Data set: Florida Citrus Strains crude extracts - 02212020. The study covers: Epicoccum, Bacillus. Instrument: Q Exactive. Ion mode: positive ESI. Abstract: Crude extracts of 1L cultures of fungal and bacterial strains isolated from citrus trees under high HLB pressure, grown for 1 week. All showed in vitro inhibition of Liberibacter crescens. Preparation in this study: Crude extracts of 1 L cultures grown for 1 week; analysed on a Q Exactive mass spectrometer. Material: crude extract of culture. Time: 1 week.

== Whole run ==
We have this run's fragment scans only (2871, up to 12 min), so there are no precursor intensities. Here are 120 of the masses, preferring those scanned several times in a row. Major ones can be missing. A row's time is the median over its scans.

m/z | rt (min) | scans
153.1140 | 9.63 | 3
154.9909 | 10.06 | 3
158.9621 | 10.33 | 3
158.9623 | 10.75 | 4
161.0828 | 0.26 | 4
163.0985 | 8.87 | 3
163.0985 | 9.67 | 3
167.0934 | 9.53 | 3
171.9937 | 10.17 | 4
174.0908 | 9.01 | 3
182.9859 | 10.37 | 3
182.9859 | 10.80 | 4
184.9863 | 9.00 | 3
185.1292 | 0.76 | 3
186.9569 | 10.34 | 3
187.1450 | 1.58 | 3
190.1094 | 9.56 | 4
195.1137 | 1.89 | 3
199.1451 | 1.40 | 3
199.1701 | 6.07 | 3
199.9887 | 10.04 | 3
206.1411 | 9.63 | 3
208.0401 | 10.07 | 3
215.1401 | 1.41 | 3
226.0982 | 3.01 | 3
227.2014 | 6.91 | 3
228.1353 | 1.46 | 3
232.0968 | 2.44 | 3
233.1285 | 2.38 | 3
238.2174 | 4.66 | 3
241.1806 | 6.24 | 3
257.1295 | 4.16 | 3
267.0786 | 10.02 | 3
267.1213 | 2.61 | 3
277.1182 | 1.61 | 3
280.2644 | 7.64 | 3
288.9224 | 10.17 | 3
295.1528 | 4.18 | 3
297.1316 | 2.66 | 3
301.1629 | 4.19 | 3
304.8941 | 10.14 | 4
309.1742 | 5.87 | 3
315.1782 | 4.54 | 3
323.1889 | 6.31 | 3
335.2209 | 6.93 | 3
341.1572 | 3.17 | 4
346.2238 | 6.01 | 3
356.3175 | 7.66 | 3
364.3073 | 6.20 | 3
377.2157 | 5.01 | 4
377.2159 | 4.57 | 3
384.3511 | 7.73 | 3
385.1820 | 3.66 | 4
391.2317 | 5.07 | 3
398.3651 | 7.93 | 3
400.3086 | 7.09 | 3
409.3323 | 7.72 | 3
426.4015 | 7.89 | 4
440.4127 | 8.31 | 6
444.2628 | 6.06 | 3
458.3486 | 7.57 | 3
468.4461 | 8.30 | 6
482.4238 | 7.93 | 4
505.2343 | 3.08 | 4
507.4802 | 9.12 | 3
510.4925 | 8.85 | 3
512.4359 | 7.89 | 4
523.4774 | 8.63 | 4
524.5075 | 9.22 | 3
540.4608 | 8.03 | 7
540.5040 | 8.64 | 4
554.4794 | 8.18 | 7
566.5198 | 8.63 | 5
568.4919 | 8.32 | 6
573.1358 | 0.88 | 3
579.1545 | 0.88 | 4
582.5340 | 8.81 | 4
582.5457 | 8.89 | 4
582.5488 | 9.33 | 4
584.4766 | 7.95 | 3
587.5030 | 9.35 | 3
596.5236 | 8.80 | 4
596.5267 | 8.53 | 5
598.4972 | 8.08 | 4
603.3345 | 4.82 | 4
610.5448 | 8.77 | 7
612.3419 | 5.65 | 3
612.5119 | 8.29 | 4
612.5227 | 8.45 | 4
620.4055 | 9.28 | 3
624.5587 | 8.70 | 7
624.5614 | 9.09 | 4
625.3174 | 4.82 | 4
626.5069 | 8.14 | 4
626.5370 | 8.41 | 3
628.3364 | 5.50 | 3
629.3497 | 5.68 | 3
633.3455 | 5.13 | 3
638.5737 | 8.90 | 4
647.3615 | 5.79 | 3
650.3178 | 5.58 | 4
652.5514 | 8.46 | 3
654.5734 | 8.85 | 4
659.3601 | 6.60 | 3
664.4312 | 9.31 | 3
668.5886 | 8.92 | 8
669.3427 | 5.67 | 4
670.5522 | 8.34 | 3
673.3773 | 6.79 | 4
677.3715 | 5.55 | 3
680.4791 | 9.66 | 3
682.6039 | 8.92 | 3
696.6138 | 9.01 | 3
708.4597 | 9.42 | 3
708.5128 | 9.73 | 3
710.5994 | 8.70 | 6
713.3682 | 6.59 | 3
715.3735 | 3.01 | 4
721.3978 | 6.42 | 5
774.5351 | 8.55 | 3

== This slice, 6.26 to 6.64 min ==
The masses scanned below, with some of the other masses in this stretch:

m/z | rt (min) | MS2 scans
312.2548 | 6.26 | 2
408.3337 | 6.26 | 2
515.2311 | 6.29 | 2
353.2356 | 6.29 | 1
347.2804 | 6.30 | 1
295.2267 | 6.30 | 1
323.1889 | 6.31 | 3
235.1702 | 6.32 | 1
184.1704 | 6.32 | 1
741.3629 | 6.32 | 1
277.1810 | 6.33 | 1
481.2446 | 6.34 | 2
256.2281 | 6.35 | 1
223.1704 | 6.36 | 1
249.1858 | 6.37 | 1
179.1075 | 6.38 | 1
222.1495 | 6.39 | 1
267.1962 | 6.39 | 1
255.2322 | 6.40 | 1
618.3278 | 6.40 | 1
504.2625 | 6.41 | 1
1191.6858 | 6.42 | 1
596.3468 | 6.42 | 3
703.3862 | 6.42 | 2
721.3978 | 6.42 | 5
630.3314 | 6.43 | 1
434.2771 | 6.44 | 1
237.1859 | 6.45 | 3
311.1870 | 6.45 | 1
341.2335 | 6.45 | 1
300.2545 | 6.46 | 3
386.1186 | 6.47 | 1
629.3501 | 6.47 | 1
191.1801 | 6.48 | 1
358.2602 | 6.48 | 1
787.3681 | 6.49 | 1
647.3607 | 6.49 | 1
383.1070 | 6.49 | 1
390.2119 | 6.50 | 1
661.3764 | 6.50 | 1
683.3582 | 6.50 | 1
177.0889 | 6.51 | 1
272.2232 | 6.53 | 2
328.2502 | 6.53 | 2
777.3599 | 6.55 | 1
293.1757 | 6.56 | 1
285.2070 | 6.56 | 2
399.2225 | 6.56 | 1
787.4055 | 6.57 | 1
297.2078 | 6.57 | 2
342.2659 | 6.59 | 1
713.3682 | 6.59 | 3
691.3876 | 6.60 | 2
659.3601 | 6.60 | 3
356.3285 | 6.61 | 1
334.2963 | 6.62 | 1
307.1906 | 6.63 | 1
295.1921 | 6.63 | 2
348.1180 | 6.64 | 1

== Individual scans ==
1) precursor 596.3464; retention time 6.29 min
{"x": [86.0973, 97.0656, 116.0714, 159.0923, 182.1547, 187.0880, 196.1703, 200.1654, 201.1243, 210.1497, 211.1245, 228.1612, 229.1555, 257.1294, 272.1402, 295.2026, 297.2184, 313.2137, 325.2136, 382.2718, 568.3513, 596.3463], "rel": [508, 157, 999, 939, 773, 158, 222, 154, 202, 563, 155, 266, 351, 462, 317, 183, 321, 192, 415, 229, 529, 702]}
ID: Best ion formula, uncertain: C32H46N5O6+.
Assigned peaks:
- 86.0973 C5H12N+
- 97.0656 C6H9O+
- 116.0714 C5H10NO2+
- 159.0923 C10H11N2+
- 182.1547 C11H20NO+
- 187.0880 C11H11N2O+
- 196.1703 C12H22NO+
- 200.1654 C11H22NO2+
- 201.1243 C9H17N2O3+
- 210.1497 C12H20NO2+
- 211.1245 C14H15N2+
- 228.1612 C12H22NO3+
- 229.1555 C11H21N2O3+
- 257.1294 C15H17N2O2+
- 272.1402 C15H18N3O2+
- 295.2026 C16H27N2O3+
- 297.2184 C16H29N2O3+
- 313.2137 C16H29N2O4+
- 325.2136 C17H29N2O4+
- 382.2718 C20H36N3O4+
- 568.3513 C31H46N5O5+
- 596.3463 precursor

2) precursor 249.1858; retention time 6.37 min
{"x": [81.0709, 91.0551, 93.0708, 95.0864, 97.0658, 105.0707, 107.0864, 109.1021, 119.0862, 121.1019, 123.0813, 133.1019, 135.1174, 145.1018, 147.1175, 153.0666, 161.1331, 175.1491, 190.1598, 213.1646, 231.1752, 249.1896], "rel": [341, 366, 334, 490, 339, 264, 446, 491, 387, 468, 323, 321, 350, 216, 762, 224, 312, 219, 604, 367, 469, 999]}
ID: Ion formula C16H25O2+; adduct and structure open.
Assigned peaks:
- 81.0709 C6H9+
- 91.0551 C7H7+
- 93.0708 C7H9+
- 95.0864 C7H11+
- 97.0658 C6H9O+
- 105.0707 C8H9+
- 107.0864 C8H11+
- 109.1021 C8H13+
- 119.0862 C9H11+
- 121.1019 C9H13+
- 123.0813 C8H11O+
- 133.1019 C10H13+
- 135.1174 C10H15+
- 145.1018 C11H13+
- 147.1175 C11H15+
- 161.1331 C12H17+
- 175.1491 C13H19+
- 213.1646 C16H21+
- 231.1752 C16H23O+

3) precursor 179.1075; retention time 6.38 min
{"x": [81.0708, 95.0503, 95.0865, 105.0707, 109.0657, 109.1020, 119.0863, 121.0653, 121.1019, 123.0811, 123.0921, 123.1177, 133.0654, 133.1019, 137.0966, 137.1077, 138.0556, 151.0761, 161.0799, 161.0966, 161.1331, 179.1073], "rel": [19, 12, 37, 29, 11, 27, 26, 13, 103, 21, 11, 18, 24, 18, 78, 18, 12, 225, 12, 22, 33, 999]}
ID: Ion formula C11H15O2+; adduct and structure open.
Assigned peaks:
- 81.0708 C6H9+
- 95.0503 C6H7O+
- 95.0865 C7H11+
- 105.0707 C8H9+
- 109.0657 C7H9O+
- 109.1020 C8H13+
- 119.0863 C9H11+
- 121.0653 C8H9O+
- 121.1019 C9H13+
- 123.0811 C8H11O+
- 123.1177 C9H15+
- 133.0654 C9H9O+
- 133.1019 C10H13+
- 137.0966 C9H13O+
- 151.0761 C9H11O2+
- 161.0966 C11H13O+
- 179.1073 precursor

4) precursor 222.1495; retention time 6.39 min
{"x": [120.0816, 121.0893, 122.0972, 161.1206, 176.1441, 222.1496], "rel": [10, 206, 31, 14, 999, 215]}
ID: Ion formula C13H20NO2+; adduct and structure open.
Assigned peaks:
- 121.0893 C8H11N+•
- 176.1441 C12H18N+
- 222.1496 precursor

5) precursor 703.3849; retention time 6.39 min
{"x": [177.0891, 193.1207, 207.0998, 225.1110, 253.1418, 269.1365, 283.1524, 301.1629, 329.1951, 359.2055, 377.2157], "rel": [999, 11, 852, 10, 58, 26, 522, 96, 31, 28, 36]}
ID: Candidate ion formulas, none certain: C40H56NaO9+ 0.49.

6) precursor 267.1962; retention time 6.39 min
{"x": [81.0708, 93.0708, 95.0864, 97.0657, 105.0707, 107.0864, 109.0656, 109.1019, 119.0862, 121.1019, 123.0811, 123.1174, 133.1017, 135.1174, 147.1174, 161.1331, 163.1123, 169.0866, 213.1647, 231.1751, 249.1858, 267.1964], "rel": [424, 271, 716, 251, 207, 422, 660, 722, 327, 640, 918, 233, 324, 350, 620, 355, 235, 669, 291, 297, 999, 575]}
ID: Likely formula C16H26O3 ([M+H]+, ion C16H27O3+).
Structure candidates for C16H26O3 [M+H]+, most likely first:
- 9-(5-propylfuran-2-yl)nonanoic acid, CCCc1ccc(CCCCCCCCC(=O)O)o1, p=24%
- 5-Butyl-2-furanoctanoic acid, CCCCc1ccc(CCCCCCCC(=O)O)o1, p=13%
- not listed, p=63%
Assigned peaks:
- 81.0708 C6H9+
- 93.0708 C7H9+
- 95.0864 C7H11+
- 97.0657 C6H9O+
- 105.0707 C8H9+
- 107.0864 C8H11+
- 109.0656 C7H9O+
- 109.1019 C8H13+
- 119.0862 C9H11+
- 121.1019 C9H13+
- 123.0811 C8H11O+
- 123.1174 C9H15+
- 133.1017 C10H13+
- 135.1174 C10H15+
- 147.1174 C11H15+
- 161.1331 C12H17+
- 163.1123 C11H15O+
- 169.0866 C9H13O3+
- 213.1647 C16H21+
- 231.1751 C16H23O+
- 249.1858 C16H25O2+
- 267.1964 precursor

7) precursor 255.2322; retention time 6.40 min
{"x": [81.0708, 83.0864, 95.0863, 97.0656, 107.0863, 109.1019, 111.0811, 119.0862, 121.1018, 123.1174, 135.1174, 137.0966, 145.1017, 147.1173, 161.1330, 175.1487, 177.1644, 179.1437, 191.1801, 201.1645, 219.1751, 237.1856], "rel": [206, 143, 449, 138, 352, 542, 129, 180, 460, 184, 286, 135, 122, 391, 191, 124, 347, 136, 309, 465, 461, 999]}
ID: Best ion formula, uncertain: C16H31O2+.
Assigned peaks:
- 81.0708 C6H9+
- 83.0864 C6H11+
- 95.0863 C7H11+
- 97.0656 C6H9O+
- 107.0863 C8H11+
- 109.1019 C8H13+
- 111.0811 C7H11O+
- 119.0862 C9H11+
- 121.1018 C9H13+
- 123.1174 C9H15+
- 135.1174 C10H15+
- 137.0966 C9H13O+
- 175.1487 C13H19+
- 177.1644 C13H21+
- 191.1801 C14H23+

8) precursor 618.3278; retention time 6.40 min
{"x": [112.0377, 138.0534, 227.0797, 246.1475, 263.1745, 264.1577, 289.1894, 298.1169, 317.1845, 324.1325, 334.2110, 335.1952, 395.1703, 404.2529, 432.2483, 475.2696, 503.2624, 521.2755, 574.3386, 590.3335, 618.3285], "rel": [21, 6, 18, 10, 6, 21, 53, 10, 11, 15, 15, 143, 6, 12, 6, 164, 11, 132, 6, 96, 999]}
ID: Best ion formula, uncertain: C32H45N5NaO6+.
Assigned peaks:
- 112.0377 C3H7NNaO2+
- 227.0797 C11H12N2NaO2+
- 246.1475 C13H21NNaO2+
- 475.2696 C26H36N4NaO3+
- 521.2755 C27H38N4NaO5+
- 590.3335 C31H45N5NaO5+
- 618.3285 precursor

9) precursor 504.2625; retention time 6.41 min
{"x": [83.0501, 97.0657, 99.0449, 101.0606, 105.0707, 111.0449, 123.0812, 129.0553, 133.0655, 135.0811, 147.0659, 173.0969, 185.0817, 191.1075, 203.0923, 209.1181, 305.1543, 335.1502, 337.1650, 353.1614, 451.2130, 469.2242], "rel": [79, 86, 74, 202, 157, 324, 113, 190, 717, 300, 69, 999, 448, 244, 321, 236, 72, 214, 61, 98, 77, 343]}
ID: Likely formula C27H34O8 ([M+NH4]+, ion C27H38NO8+).
Structure candidates for C27H34O8 [M+NH4]+, most likely first:
- CC(C)(c1ccc(OCC(O)COC(=O)CCCCC(=O)O)cc1)c1ccc(OCC2CO2)cc1 (in silico), p=18%
- not listed, p=82%
Assigned peaks:
- 83.0501 C5H7O+
- 97.0657 C6H9O+
- 99.0449 C5H7O2+
- 101.0606 C5H9O2+
- 105.0707 C8H9+
- 111.0449 C6H7O2+
- 123.0812 C8H11O+
- 129.0553 C6H9O3+
- 133.0655 C9H9O+
- 135.0811 C9H11O+
- 147.0659 C6H11O4+
- 173.0969 C12H13O+
- 185.0817 C9H13O4+
- 191.1075 C12H15O2+
- 203.0923 C9H15O5+
- 209.1181 C12H17O3+
- 335.1502 C18H23O6+
- 337.1650 C18H25O6+
- 353.1614 C18H25O7+
- 451.2130 C27H31O6+
- 469.2242 C27H33O7+

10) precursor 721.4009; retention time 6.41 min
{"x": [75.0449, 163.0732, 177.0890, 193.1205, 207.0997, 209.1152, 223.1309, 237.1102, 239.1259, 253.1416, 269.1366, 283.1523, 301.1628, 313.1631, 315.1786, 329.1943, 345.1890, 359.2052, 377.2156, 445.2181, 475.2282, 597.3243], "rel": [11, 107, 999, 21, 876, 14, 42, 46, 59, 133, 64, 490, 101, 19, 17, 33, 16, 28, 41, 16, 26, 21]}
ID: No confident match or formula.

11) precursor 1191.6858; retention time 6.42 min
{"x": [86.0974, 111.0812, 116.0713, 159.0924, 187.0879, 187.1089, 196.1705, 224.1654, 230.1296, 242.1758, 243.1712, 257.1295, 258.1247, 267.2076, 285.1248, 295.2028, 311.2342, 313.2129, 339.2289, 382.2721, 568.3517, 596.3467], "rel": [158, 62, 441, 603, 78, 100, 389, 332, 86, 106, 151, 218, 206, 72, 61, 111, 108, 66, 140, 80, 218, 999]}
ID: Likely formula C32H45N5O6 ([2M+H]+, ion C64H91N10O12+). Another ion of the same compound would help confirm this.
Assigned peaks:
- 86.0974 C5H12N+
- 111.0812 C7H11O+
- 116.0713 C5H10NO2+
- 159.0924 C10H11N2+
- 187.0879 C11H11N2O+
- 187.1089 C8H15N2O3+
- 196.1705 C12H22NO+
- 224.1654 C13H22NO2+
- 230.1296 C13H16N3O+
- 242.1758 C13H24NO3+
- 243.1712 C12H23N2O3+
- 257.1295 C15H17N2O2+
- 258.1247 C14H16N3O2+
- 267.2076 C15H27N2O2+
- 285.1248 C16H17N2O3+
- 295.2028 C16H27N2O3+
- 311.2342 C17H31N2O3+
- 313.2129 C16H29N2O4+
- 339.2289 C18H31N2O4+

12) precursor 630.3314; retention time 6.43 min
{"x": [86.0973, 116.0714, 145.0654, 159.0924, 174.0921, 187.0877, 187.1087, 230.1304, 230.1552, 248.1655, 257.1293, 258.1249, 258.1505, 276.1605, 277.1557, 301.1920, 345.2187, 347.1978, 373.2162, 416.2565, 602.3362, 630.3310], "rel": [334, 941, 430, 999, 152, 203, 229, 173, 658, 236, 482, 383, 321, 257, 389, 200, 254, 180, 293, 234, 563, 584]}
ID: Likely formula C35H43N5O6 ([M+H]+, ion C35H44N5O6+). Likely class: Peptidomimetics.
Assigned peaks:
- 86.0973 C5H12N+
- 116.0714 C5H10NO2+
- 145.0654 C10H9O+
- 159.0924 C10H11N2+
- 174.0921 C11H12NO+
- 187.0877 C11H11N2O+
- 187.1087 C8H15N2O3+
- 230.1304 C13H16N3O+
- 230.1552 C15H20NO+
- 248.1655 C15H22NO2+
- 257.1293 C15H17N2O2+
- 258.1249 C14H16N3O2+
- 258.1505 C16H20NO2+
- 276.1605 C16H22NO3+
- 277.1557 C15H21N2O3+
- 301.1920 C18H25N2O2+
- 345.2187 C20H29N2O3+
- 347.1978 C19H27N2O4+
- 373.2162 C24H27N3O+•
- 416.2565 C23H34N3O4+
- 602.3362 C34H44N5O5+
- 630.3310 precursor

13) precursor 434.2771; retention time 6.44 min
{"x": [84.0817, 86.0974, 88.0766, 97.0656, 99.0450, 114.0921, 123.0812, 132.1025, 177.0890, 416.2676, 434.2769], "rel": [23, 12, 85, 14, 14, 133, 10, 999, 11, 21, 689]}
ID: Formula only (level 4): C21H39NO8, [M+H]+.
Assigned peaks:
- 88.0766 C4H10NO+
- 114.0921 C6H12NO+
- 132.1025 C6H14NO2+
- 434.2769 precursor

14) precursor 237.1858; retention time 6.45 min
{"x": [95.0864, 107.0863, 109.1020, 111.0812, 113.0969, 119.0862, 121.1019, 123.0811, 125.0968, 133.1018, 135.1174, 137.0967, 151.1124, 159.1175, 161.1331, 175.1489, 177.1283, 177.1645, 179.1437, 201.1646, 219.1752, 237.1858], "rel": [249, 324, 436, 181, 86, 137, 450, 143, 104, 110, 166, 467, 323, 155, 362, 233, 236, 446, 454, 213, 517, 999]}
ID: Ion formula C15H25O2+; adduct and structure open. Likely class: Prenol lipids.
Assigned peaks:
- 95.0864 C7H11+
- 107.0863 C8H11+
- 109.1020 C8H13+
- 111.0812 C7H11O+
- 113.0969 C7H13O+
- 119.0862 C9H11+
- 121.1019 C9H13+
- 123.0811 C8H11O+
- 125.0968 C8H13O+
- 133.1018 C10H13+
- 135.1174 C10H15+
- 137.0967 C9H13O+
- 151.1124 C10H15O+
- 159.1175 C12H15+
- 161.1331 C12H17+
- 175.1489 C13H19+
- 177.1283 C12H17O+
- 177.1645 C13H21+
- 179.1437 C12H19O+
- 201.1646 C15H21+
- 219.1752 C15H23O+
- 237.1858 precursor

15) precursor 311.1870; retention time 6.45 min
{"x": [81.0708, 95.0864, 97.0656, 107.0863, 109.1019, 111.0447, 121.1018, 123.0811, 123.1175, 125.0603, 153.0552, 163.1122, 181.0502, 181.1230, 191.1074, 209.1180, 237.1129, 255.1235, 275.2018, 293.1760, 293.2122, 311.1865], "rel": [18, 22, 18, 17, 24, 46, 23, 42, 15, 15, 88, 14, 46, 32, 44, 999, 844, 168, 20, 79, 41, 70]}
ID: Likely formula C17H26O5 ([M+H]+, ion C17H27O5+).
Assigned peaks:
- 111.0447 C6H7O2+
- 123.0811 C8H11O+
- 153.0552 C8H9O3+
- 181.0502 C9H9O4+
- 191.1074 C12H15O2+
- 209.1180 C12H17O3+
- 237.1129 C13H17O4+
- 255.1235 C13H19O5+
- 293.1760 C17H25O4+
- 311.1865 precursor

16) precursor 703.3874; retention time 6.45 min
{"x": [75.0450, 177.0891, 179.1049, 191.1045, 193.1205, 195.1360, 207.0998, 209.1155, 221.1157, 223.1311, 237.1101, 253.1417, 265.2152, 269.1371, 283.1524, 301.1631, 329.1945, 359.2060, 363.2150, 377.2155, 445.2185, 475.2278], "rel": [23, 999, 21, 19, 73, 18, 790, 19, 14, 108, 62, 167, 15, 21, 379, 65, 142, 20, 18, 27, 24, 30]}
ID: Not annotated.

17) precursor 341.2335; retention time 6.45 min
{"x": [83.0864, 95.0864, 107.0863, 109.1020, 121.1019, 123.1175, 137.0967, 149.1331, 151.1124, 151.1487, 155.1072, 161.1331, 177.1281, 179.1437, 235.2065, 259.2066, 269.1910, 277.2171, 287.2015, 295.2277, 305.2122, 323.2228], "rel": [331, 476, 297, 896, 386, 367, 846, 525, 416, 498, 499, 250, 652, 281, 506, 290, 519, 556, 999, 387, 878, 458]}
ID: Ion formula C19H33O5+; adduct and structure open.
Assigned peaks:
- 83.0864 C6H11+
- 95.0864 C7H11+
- 107.0863 C8H11+
- 109.1020 C8H13+
- 121.1019 C9H13+
- 123.1175 C9H15+
- 137.0967 C9H13O+
- 149.1331 C11H17+
- 151.1124 C10H15O+
- 151.1487 C11H19+
- 155.1072 C9H15O2+
- 161.1331 C12H17+
- 177.1281 C12H17O+
- 179.1437 C12H19O+
- 235.2065 C16H27O+
- 259.2066 C18H27O+
- 269.1910 C19H25O+
- 277.2171 C18H29O2+
- 287.2015 C19H27O2+
- 295.2277 C18H31O3+
- 305.2122 C19H29O3+
- 323.2228 C19H31O4+

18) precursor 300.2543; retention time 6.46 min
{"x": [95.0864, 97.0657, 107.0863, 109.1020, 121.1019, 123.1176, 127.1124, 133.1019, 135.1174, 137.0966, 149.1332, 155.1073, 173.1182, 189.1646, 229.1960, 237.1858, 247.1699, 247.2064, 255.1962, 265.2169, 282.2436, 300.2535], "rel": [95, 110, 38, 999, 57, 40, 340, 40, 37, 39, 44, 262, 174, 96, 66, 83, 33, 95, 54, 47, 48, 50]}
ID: Ion formula C17H34NO3+; adduct and structure open.
Assigned peaks:
- 95.0864 C7H11+
- 97.0657 C6H9O+
- 109.1020 C8H13+
- 121.1019 C9H13+
- 127.1124 C8H15O+
- 133.1019 C10H13+
- 149.1332 C11H17+
- 155.1073 C9H15O2+
- 173.1182 C9H17O3+
- 189.1646 C14H21+
- 229.1960 C17H25+
- 237.1858 C15H25O2+
- 247.2064 C17H27O+
- 255.1962 C15H27O3+
- 265.2169 C17H29O2+
- 282.2436 C17H32NO2+
- 300.2535 precursor

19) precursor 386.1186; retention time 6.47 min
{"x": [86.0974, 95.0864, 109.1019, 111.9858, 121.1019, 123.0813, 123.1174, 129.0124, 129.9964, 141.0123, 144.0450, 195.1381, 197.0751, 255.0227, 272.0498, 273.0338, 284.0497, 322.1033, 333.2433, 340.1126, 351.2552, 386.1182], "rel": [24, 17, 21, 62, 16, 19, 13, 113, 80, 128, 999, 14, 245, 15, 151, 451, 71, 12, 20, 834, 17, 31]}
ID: Likely formula C19H19N3O4S ([M+H]+, ion C19H20N3O4S+). Likely class: Carboxylic acids and derivatives.
Structure candidates for C19H19N3O4S [M+H]+, most likely first:
- CC(C)CC(NC(=O)c1csc(C(=O)c2c[nH]c3ccccc23)n1)C(=O)O (in silico), p=19%
- CCC(C)C(NC(=O)c1csc(C(=O)c2c[nH]c3ccccc23)n1)C(=O)O (in silico), p=5%
- not listed, p=76%
Assigned peaks:
- 111.9858 C4H2NOS+
- 129.0124 C4H5N2OS+
- 129.9964 C4H4NO2S+
- 141.0123 C5H5N2OS+
- 144.0450 C9H6NO+
- 197.0751 C9H13N2OS+
- 272.0498 C13H10N3O2S+
- 273.0338 C13H9N2O3S+
- 284.0497 C14H10N3O2S+
- 340.1126 C18H18N3O2S+
- 386.1182 precursor

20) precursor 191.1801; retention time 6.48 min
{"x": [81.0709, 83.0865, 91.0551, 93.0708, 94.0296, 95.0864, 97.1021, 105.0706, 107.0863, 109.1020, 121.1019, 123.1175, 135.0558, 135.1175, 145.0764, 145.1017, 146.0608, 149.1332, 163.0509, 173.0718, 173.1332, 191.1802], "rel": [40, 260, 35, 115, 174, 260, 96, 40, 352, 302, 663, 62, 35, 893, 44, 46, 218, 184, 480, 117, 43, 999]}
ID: Ion formula C14H23+; adduct and structure open.
Assigned peaks:
- 81.0709 C6H9+
- 83.0865 C6H11+
- 93.0708 C7H9+
- 95.0864 C7H11+
- 97.1021 C7H13+
- 105.0706 C8H9+
- 107.0863 C8H11+
- 109.1020 C8H13+
- 121.1019 C9H13+
- 123.1175 C9H15+
- 135.1175 C10H15+
- 149.1332 C11H17+
- 191.1802 precursor

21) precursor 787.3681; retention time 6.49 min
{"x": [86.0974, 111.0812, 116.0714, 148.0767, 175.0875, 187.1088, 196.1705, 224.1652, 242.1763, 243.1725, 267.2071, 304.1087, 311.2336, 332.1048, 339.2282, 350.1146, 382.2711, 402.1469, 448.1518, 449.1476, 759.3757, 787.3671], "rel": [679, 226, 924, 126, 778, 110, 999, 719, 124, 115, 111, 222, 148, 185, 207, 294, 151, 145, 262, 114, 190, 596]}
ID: Losses from the precursor: CO to 759.3757. Fragments with one fitting formula: 116.0714 C5H10NO2+, 111.0812 C7H11O+, 86.0974 C5H12N+. Possible markers: 86.0974 (leucine or isoleucine immonium).

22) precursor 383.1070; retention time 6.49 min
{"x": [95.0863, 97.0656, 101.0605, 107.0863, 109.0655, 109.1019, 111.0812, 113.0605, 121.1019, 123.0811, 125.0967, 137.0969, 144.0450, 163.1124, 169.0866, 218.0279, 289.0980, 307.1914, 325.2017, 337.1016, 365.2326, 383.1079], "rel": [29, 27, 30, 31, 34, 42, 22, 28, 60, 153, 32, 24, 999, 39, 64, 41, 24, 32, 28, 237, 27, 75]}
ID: Best ion formula, uncertain: C20H19N2O4S+.
Assigned peaks:
- 109.1019 C8H13+
- 121.1019 C9H13+
- 123.0811 C8H11O+
- 144.0450 C9H6NO+
- 169.0866 C9H13O3+
- 218.0279 C11H8NO2S+
- 337.1016 C19H17N2O2S+
- 383.1079 precursor

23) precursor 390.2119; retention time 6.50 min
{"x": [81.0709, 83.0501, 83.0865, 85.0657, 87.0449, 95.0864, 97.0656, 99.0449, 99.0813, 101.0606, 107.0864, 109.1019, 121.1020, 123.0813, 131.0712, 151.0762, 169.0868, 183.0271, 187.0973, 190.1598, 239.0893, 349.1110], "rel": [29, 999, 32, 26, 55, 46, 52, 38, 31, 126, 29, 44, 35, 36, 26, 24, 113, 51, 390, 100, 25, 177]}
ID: Fragments with one fitting formula: 101.0606 C5H9O2+, 97.0656 C6H9O+, 87.0449 C4H7O2+, 83.0501 C5H7O+.

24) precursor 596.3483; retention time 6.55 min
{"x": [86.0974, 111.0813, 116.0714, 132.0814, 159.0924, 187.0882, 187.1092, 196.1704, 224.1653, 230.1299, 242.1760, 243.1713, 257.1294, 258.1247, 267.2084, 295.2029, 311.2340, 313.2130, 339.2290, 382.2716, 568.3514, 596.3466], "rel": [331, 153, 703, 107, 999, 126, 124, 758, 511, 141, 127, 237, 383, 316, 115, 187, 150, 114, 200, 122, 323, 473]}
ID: Elutes with scan 11, and the two masses fit one molecule, C32H45N5O6, as [2M+H]+ there and [M+H]+ here. The ion is then C32H46N5O6+.
Assigned peaks:
- 86.0974 C5H12N+
- 111.0813 C7H11O+
- 116.0714 C5H10NO2+
- 132.0814 C9H10N+
- 159.0924 C10H11N2+
- 187.0882 C11H11N2O+
- 187.1092 C8H15N2O3+
- 196.1704 C12H22NO+
- 224.1653 C13H22NO2+
- 230.1299 C13H16N3O+
- 242.1760 C13H24NO3+
- 243.1713 C12H23N2O3+
- 257.1294 C15H17N2O2+
- 258.1247 C14H16N3O2+
- 267.2084 C15H27N2O2+
- 295.2029 C16H27N2O3+
- 311.2340 C17H31N2O3+
- 313.2130 C16H29N2O4+
- 339.2290 C18H31N2O4+
- 382.2716 C20H36N3O4+
- 568.3514 C31H46N5O5+
- 596.3466 precursor

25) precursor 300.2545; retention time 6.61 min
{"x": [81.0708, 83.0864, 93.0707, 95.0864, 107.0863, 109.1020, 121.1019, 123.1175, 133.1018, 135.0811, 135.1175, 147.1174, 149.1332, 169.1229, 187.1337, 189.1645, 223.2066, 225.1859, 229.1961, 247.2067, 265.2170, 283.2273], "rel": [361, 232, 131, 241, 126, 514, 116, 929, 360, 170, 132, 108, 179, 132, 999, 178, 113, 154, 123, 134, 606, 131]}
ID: Ion formula C17H34NO3+; adduct and structure open.
Assigned peaks:
- 81.0708 C6H9+
- 83.0864 C6H11+
- 93.0707 C7H9+
- 95.0864 C7H11+
- 107.0863 C8H11+
- 109.1020 C8H13+
- 121.1019 C9H13+
- 123.1175 C9H15+
- 133.1018 C10H13+
- 135.0811 C9H11O+
- 135.1175 C10H15+
- 147.1174 C11H15+
- 149.1332 C11H17+
- 169.1229 C10H17O2+
- 187.1337 C10H19O3+
- 189.1645 C14H21+
- 223.2066 C15H27O+
- 225.1859 C14H25O2+
- 229.1961 C17H25+
- 247.2067 C17H27O+
- 265.2170 C17H29O2+
- 283.2273 C17H31O3+

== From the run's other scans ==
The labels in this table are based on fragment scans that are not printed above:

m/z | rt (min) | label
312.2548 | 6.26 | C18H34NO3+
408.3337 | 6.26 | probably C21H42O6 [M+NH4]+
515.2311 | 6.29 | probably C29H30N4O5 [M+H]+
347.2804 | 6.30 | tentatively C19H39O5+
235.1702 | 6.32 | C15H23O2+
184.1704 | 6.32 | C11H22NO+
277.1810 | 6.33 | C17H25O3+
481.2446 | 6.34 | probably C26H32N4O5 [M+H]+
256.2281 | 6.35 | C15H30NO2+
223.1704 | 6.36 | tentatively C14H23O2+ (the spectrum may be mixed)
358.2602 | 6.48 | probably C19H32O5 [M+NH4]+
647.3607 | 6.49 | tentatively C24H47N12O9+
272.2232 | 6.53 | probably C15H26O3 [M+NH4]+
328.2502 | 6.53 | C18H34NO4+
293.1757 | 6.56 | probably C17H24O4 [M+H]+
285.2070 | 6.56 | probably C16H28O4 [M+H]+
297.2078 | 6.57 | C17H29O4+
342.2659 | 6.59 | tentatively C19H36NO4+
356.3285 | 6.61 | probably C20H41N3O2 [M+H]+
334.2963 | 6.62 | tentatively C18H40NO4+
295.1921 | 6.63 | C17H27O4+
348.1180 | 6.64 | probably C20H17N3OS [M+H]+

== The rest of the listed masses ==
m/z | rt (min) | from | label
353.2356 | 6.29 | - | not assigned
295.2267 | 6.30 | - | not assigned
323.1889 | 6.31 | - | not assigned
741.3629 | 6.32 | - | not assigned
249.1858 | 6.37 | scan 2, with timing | probably [M+H-H2O]+ of the molecule that gives 267.1962 (C16H26O3)
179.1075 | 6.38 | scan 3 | C11H15O2+
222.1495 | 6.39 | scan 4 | C13H20NO2+
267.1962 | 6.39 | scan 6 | probably C16H26O3 [M+H]+
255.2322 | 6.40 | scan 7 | tentatively C16H31O2+
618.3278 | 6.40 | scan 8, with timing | probably [M+Na]+ of the molecule that gives 596.3468 (C32H45N5O6)
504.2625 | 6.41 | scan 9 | probably C27H34O8 [M+NH4]+
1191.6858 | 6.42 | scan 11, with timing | probably [2M+H]+ of the molecule that gives 596.3468 (C32H45N5O6)
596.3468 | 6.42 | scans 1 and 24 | probably C32H45N5O6 [M+H]+
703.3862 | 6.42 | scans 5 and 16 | not assigned
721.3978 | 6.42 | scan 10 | not assigned
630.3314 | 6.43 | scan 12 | probably C35H43N5O6 [M+H]+
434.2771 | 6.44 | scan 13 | probably C21H39NO8 [M+H]+
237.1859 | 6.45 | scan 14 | C15H25O2+
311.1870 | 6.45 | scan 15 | probably C17H26O5 [M+H]+
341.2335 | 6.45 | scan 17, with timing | probably [M+H]+ of the molecule that gives 358.2602 (C19H32O5)
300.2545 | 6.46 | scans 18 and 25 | C17H34NO3+
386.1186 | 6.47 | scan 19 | probably C19H19N3O4S [M+H]+
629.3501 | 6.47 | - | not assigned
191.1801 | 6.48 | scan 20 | C14H23+
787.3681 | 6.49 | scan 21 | not assigned
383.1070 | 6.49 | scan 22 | tentatively C20H19N2O4S+
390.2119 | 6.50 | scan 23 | not assigned
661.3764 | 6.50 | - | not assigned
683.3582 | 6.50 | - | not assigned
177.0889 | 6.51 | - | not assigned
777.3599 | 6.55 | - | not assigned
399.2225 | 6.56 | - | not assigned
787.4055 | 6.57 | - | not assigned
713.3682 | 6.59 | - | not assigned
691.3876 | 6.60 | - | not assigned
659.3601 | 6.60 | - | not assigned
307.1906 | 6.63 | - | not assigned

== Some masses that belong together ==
- At 6.39 min, 2 masses probably come from one molecule, C16H26O3: 267.1962 [M+H]+ and 249.1858 [M+H-H2O]+.
- At 6.42 min, 3 masses probably come from one molecule, C32H45N5O6: 596.3468 [M+H]+, 618.3278 [M+Na]+ and 1191.6858 [2M+H]+.
- At 6.48 min, 2 masses probably come from one molecule, C19H32O5: 358.2602 [M+NH4]+ and 341.2335 [M+H]+.